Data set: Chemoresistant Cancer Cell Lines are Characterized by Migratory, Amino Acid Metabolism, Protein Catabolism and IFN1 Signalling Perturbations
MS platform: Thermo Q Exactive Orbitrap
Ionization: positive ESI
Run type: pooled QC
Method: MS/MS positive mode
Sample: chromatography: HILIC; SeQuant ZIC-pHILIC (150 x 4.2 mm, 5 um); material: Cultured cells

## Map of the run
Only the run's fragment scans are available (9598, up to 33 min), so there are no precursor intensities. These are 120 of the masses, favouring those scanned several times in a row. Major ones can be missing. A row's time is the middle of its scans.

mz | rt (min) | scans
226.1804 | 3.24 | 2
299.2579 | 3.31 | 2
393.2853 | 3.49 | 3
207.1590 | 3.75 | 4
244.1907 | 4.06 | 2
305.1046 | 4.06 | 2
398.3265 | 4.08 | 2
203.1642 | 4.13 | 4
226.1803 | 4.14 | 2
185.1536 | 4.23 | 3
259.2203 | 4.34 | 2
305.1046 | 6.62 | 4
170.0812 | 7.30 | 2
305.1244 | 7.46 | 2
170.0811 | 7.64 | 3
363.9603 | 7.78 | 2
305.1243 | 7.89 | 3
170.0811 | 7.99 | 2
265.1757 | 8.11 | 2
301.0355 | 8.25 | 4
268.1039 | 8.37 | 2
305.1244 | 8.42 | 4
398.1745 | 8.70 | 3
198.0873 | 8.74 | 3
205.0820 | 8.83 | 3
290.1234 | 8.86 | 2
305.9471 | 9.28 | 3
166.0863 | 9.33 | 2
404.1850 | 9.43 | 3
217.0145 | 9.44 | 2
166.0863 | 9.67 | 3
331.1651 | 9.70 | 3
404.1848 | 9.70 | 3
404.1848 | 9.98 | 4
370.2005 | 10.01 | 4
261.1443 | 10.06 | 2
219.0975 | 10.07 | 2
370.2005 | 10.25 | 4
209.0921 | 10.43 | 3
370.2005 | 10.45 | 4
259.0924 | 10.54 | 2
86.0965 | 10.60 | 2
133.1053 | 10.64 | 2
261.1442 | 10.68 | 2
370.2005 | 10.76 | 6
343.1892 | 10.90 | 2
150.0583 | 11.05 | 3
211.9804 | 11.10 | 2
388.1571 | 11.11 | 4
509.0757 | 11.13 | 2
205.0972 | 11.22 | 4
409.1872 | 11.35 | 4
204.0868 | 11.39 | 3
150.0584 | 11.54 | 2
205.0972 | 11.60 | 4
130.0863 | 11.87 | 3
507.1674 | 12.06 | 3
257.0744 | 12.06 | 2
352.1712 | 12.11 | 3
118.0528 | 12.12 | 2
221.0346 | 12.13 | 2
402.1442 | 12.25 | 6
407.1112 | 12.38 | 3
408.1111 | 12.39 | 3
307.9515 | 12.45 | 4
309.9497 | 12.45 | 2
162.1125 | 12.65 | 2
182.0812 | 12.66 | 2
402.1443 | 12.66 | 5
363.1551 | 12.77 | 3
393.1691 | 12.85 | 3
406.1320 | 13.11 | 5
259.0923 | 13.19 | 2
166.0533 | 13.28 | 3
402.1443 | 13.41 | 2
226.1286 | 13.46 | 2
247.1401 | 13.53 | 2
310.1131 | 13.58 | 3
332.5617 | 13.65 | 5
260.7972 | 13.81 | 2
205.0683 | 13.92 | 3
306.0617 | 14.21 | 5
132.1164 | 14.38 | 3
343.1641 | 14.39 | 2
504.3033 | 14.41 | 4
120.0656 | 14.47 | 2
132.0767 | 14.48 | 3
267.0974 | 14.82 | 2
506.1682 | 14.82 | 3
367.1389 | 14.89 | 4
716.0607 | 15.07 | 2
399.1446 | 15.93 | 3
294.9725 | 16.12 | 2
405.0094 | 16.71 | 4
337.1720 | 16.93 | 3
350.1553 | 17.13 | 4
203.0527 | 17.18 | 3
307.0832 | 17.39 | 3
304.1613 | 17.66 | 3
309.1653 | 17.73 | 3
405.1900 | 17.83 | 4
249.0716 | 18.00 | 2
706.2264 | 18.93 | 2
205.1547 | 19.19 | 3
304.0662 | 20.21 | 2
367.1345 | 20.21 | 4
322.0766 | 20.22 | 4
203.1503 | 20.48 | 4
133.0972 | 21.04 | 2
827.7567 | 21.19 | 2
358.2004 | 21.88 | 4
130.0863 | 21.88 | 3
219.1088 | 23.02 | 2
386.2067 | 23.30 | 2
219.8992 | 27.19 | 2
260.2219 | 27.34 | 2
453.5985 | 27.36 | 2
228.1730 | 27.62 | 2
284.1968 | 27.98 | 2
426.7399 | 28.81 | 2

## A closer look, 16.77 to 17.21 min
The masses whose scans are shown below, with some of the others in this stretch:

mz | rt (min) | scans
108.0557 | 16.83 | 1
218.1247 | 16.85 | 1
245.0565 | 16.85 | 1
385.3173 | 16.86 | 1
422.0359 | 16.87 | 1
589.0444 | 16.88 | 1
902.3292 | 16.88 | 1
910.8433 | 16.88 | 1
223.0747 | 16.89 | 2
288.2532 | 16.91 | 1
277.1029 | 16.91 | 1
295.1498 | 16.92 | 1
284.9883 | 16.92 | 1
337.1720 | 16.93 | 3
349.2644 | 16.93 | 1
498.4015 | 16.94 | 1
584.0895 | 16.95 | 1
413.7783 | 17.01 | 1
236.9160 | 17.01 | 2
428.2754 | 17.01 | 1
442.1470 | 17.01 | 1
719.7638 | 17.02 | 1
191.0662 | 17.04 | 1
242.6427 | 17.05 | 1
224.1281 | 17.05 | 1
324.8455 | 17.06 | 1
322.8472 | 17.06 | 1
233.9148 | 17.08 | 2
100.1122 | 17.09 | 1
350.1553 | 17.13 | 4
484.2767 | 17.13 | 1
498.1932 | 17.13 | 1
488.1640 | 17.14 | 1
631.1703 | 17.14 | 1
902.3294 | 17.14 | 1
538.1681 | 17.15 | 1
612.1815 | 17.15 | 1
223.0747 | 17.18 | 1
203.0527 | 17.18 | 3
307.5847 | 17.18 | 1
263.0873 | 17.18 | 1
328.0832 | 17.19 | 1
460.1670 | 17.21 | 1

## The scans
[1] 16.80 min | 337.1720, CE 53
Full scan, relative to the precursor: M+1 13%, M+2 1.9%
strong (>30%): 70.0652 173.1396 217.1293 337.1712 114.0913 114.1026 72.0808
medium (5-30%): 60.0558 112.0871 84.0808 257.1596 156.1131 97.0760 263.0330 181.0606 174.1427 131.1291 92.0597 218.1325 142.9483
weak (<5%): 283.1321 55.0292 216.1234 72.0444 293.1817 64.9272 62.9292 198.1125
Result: Tentative composition C12H25N4O7+. (p = 0.64).
Peak formulas, by exact mass:
  337.1712 = C12H25N4O7+ (precursor)
  293.1817 = C11H25N4O5+ (CO2 lost)
  217.1293 = C8H17N4O3+
  216.1234 = C10H18NO4+
  181.0606 = C8H9N2O3+
  173.1396 = C7H17N4O+
  156.1131 = C7H14N3O+
  131.1291 = C5H15N4+
  114.1026 = C5H12N3+
  114.0913 = C6H12NO+
  112.0871 = C5H10N3+
  97.0760 = C5H9N2+
  84.0808 = C5H10N+
  72.0808 = C4H10N+
  72.0444 = C3H6NO+
  70.0652 = C4H8N+
  55.0292 = C2H3N2+

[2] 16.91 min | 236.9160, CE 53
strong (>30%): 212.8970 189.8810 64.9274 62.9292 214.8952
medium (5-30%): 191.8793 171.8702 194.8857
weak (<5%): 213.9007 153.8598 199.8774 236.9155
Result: Likely inorganic or metal-containing ion. (p = 0.80)

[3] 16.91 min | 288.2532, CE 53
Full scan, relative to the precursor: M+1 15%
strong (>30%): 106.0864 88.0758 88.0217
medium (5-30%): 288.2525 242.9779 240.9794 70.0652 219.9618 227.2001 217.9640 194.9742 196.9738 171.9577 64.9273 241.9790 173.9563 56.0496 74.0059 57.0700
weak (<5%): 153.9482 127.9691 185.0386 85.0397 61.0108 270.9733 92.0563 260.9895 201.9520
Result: Tentatively Lauryl diethanolamide, CCCCCCCCCCCC(=O)N(CCO)CCO or a related isomer (C16H33NO3, [M+H]+). (p = 0.58).
Peak formulas, by exact mass:
  288.2525 = C16H34NO3+ (precursor)
  227.2001 = C14H27O2+ (C2H7NO lost)
  106.0864 = C4H12NO2+
  88.0758 = C4H10NO+
  70.0652 = C4H8N+
  57.0700 = C4H9+
  56.0496 = C3H6N+

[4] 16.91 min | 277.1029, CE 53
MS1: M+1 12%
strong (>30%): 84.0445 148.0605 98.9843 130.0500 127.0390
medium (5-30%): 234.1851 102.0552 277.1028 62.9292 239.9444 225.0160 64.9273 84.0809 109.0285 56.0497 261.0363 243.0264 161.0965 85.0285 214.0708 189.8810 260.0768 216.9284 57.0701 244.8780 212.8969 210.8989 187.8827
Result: Tentatively .gamma.-Glutamyl-L-glutamic Acid, NC(CCC(=O)NC(CCC(=O)O)C(=O)O)C(=O)O (C10H16N2O7, [M+H]+). (p = 0.52). Class: Carboxylic acids and derivatives.
Peak formulas, by exact mass:
  277.1028 = C10H17N2O7+ (precursor)
  260.0768 = C10H14NO7+ (NH3 lost)
  214.0708 = C9H12NO5+ (CH5NO2 lost)
  148.0605 = C5H10NO4+
  130.0500 = C5H8NO3+
  127.0390 = C6H7O3+
  109.0285 = C6H5O2+
  102.0552 = C4H8NO2+
  85.0285 = C4H5O2+
  84.0809 = C5H10N+
  84.0445 = C4H6NO+
  57.0701 = C4H9+
  56.0497 = C3H6N+
Possible structures for C10H16N2O7 [M+H]+ (probability):
  .gamma.-Glutamyl-L-glutamic Acid, NC(CCC(=O)NC(CCC(=O)O)C(=O)O)C(=O)O: 52%
  Glu-glu, NC(CCC(=O)O)C(=O)NC(CCC(=O)O)C(=O)O: 6%
  other: 42%

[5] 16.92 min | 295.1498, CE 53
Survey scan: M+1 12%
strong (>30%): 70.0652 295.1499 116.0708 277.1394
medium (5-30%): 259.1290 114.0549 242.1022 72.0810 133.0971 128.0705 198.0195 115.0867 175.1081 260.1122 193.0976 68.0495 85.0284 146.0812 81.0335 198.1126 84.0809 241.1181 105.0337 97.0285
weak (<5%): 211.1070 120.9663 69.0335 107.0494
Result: Likely formula C11H22N2O7 ([M+H]+, ion C11H23N2O7+). (p = 0.96).
Peak formulas, by exact mass:
  295.1499 = C11H23N2O7+ (precursor)
  277.1394 = C11H21N2O6+ (H2O lost)
  260.1122 = C11H18NO6+ (H2O + NH3 lost)
  259.1290 = C11H19N2O5+ (2 H2O lost)
  242.1022 = C11H16NO5+ (2 H2O + NH3 lost)
  241.1181 = C11H17N2O4+ (3 H2O lost)
  211.1070 = C10H15N2O3+
  198.1126 = C10H16NO3+
  193.0976 = C10H13N2O2+
  175.1081 = C7H15N2O3+
  146.0812 = C6H12NO3+
  133.0971 = C5H13N2O2+
  128.0705 = C6H10NO2+
  116.0708 = C5H10NO2+
  115.0867 = C5H11N2O+
  114.0549 = C5H8NO2+
  107.0494 = C7H7O+
  105.0337 = C7H5O+
  97.0285 = C5H5O2+
  85.0284 = C4H5O2+
  84.0809 = C5H10N+
  81.0335 = C5H5O+
  72.0810 = C4H10N+
  70.0652 = C4H8N+
  69.0335 = C4H5O+
  68.0495 = C4H6N+

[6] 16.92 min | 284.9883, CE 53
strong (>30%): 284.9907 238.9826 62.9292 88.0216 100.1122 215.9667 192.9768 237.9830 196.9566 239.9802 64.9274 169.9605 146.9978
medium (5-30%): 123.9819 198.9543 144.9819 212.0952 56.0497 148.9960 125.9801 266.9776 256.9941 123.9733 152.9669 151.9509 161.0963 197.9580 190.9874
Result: Likely inorganic or metal-containing ion. (p = 0.65) The spectrum may be mixed.

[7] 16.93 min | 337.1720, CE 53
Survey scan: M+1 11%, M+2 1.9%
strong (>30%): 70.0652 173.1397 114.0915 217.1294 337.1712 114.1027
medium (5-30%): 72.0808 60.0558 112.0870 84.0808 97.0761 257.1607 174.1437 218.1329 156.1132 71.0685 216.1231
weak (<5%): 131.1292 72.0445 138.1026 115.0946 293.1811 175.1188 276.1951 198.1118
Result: Tentative composition C12H25N4O7+. (p = 0.64).
Peak formulas, by exact mass:
  337.1712 = C12H25N4O7+ (precursor)
  257.1607 = C11H21N4O3+ (CH4O4 lost)
  217.1294 = C8H17N4O3+
  216.1231 = C10H18NO4+
  173.1397 = C7H17N4O+
  156.1132 = C7H14N3O+
  138.1026 = C7H12N3+
  131.1292 = C5H15N4+
  114.1027 = C5H12N3+
  114.0915 = C6H12NO+
  112.0870 = C5H10N3+
  97.0761 = C5H9N2+
  84.0808 = C5H10N+
  72.0808 = C4H10N+
  72.0445 = C3H6NO+
  70.0652 = C4H8N+

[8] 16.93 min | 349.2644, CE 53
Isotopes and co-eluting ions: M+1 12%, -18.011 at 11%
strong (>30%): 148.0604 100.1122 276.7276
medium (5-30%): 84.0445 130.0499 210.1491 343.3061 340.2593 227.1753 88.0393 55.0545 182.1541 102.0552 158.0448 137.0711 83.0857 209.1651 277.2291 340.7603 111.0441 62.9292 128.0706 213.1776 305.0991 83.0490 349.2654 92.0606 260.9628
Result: By mass alone: 148.0604 C5H10NO4+, 137.0711 C7H9N2O+, 130.0499 C5H8NO3+, 128.0706 C6H10NO2+, 111.0441 C6H7O2+, 102.0552 C4H8NO2+, 100.1122 C6H14N+, 88.0393 C3H6NO2+, 84.0445 C4H6NO+, 83.0857 C6H11+, 83.0490 C5H7O+, 55.0545 C4H7+.

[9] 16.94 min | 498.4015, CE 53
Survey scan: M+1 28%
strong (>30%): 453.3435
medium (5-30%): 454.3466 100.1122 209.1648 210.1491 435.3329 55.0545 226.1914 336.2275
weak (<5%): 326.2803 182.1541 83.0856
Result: Precursor loses C2H7N to 453.3435. By mass alone: 100.1122 C6H14N+, 55.0545 C4H7+.

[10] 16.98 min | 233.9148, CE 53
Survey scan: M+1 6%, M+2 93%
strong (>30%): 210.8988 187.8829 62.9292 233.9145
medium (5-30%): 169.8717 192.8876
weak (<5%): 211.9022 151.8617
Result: Likely inorganic or metal-containing ion. (p = 0.80)

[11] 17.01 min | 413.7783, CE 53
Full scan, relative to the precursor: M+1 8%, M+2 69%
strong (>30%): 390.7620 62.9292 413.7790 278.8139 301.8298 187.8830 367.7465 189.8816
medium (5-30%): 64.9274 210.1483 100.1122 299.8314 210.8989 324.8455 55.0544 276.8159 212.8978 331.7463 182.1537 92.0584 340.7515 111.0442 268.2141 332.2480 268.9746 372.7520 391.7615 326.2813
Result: Likely inorganic or metal-containing ion. (p = 0.80)

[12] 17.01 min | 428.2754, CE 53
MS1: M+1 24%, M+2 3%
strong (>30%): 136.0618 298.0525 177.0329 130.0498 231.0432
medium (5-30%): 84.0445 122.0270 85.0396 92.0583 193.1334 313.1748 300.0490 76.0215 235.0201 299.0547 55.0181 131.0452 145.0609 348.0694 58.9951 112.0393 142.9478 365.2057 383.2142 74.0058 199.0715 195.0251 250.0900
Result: By mass alone: 145.0609 C5H9N2O3+, 136.0618 C5H6N5+, 130.0498 C5H8NO3+, 112.0393 C5H6NO2+, 85.0396 C3H5N2O+, 84.0445 C4H6NO+, 55.0181 C3H3O+.

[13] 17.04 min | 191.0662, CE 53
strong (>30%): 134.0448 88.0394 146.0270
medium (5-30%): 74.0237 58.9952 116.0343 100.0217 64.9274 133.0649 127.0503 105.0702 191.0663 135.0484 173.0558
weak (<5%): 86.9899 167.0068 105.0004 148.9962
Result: Tentative composition C6H11N2O5+. The call may need more than this one scan. (p = 0.84).
Peak formulas, by exact mass:
  191.0663 = C6H11N2O5+ (precursor)
  173.0558 = C6H9N2O4+ (H2O lost)
  134.0448 = C4H8NO4+ (C2H3NO lost)
  127.0503 = C5H7N2O2+ (CH2O2 + H2O lost)
  116.0343 = C4H6NO3+ (C2H5NO2 lost)
  88.0394 = C3H6NO2+
  74.0237 = C2H4NO2+
Possible structures for C6H10N2O5 [M+H]+ (probability):
  Glycyl-dl-aspartic acid, NCC(=O)NC(CC(=O)O)C(=O)O: 51%
  other: 49%

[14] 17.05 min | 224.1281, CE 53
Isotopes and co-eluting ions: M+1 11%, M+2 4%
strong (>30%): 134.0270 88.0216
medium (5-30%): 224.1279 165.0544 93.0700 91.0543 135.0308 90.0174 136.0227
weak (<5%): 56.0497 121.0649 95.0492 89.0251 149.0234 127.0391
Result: Tentative composition C12H18NO3+. Much of the strong signal is not assigned to this ion.

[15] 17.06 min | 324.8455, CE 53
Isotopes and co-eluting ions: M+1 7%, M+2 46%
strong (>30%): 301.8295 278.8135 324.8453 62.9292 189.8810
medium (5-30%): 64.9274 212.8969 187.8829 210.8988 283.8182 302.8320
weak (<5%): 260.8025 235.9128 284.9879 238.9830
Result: Likely inorganic or metal-containing ion. (p = 0.80)

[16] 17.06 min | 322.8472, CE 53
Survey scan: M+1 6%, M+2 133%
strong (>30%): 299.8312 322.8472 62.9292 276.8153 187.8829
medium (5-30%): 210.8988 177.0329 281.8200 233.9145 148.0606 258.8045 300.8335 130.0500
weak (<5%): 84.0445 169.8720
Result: Likely inorganic or metal-containing ion. (p = 0.80)

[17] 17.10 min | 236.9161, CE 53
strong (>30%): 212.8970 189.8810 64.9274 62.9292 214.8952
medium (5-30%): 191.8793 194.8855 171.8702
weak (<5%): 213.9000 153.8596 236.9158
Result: Likely inorganic or metal-containing ion. (p = 0.80)

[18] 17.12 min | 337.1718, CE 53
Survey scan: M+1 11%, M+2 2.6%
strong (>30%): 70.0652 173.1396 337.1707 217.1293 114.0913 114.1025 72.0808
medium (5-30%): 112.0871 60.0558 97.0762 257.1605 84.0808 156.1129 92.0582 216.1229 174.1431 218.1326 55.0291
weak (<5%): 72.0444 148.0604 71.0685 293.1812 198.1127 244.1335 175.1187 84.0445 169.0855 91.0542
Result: Tentative composition C12H25N4O7+. (p = 0.64).
Peak formulas, by exact mass:
  337.1707 = C12H25N4O7+ (precursor)
  257.1605 = C11H21N4O3+ (CH4O4 lost)
  217.1293 = C8H17N4O3+
  216.1229 = C10H18NO4+
  198.1127 = C10H16NO3+
  173.1396 = C7H17N4O+
  156.1129 = C7H14N3O+
  148.0604 = C5H10NO4+
  114.1025 = C5H12N3+
  114.0913 = C6H12NO+
  112.0871 = C5H10N3+
  97.0762 = C5H9N2+
  84.0808 = C5H10N+
  72.0808 = C4H10N+
  72.0444 = C3H6NO+
  70.0652 = C4H8N+
  55.0291 = C2H3N2+

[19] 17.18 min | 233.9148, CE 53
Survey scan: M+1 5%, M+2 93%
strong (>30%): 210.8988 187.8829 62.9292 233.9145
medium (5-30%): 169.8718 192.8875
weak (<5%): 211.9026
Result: Likely inorganic or metal-containing ion. (p = 0.80)

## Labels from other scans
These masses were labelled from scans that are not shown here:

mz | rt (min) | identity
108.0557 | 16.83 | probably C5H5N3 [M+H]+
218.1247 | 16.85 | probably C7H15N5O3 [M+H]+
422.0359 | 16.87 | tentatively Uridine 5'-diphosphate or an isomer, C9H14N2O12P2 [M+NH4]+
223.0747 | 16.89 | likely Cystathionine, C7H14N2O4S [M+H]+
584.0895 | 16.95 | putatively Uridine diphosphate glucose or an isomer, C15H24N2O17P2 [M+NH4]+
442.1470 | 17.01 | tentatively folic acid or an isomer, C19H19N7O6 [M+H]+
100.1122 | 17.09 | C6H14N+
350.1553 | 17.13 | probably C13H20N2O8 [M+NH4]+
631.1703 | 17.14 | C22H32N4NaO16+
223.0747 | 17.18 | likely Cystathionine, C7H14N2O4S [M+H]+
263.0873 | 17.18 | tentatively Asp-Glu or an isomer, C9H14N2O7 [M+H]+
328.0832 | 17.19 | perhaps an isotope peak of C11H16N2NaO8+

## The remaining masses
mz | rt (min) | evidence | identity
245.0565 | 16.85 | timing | probably [M+Na]+ of the molecule that gives 223.0747 (likely Cystathionine)
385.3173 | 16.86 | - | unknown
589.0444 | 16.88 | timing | probably [M+Na]+ of the molecule that gives 584.0895 (putatively Uridine diphosphate glucose or an isomer)
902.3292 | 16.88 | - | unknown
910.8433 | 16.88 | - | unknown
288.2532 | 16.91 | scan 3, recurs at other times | tentatively Lauryl diethanolamide or an isomer, C16H33NO3 [M+H]+, usually a lab contaminant (perhaps background, or a peak's tail)
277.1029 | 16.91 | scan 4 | tentatively .gamma.-Glutamyl-L-glutamic Acid, C10H16N2O7 [M+H]+
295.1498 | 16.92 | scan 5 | probably C11H22N2O7 [M+H]+
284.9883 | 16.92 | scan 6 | probably an inorganic or metal-containing ion
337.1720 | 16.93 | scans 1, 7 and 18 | tentatively C12H25N4O7+
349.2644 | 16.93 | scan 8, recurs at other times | unknown (perhaps background, or a peak's tail)
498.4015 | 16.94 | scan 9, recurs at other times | unknown (perhaps background, or a peak's tail)
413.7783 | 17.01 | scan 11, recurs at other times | probably an inorganic or metal-containing ion (perhaps background, or a peak's tail)
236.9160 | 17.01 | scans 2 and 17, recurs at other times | probably an inorganic or metal-containing ion (perhaps background, or a peak's tail)
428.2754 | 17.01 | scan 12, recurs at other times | unknown (perhaps background, or a peak's tail)
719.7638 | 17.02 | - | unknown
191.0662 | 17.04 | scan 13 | tentatively C6H11N2O5+
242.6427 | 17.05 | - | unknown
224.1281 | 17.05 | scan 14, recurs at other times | tentatively C12H18NO3+ (the spectrum may be mixed) (perhaps background, or a peak's tail)
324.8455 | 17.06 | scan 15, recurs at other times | probably an inorganic or metal-containing ion (perhaps background, or a peak's tail)
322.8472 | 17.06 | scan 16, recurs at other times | probably an inorganic or metal-containing ion (perhaps background, or a peak's tail)
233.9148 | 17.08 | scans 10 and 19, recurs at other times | probably an inorganic or metal-containing ion (perhaps background, or a peak's tail)
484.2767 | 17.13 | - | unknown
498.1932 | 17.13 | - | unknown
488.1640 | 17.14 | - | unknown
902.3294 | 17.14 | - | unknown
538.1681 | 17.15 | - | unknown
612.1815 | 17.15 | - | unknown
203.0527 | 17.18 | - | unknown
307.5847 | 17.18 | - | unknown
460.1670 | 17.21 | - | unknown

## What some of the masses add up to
- At 16.89 min, 2 masses probably come from one molecule, likely Cystathionine (C7H14N2O4S): 223.0747 [M+H]+ and 245.0565 [M+Na]+.
- At 16.95 min, 2 masses probably come from one molecule, putatively Uridine diphosphate glucose or an isomer (C15H24N2O17P2): 584.0895 [M+NH4]+ and 589.0444 [M+Na]+.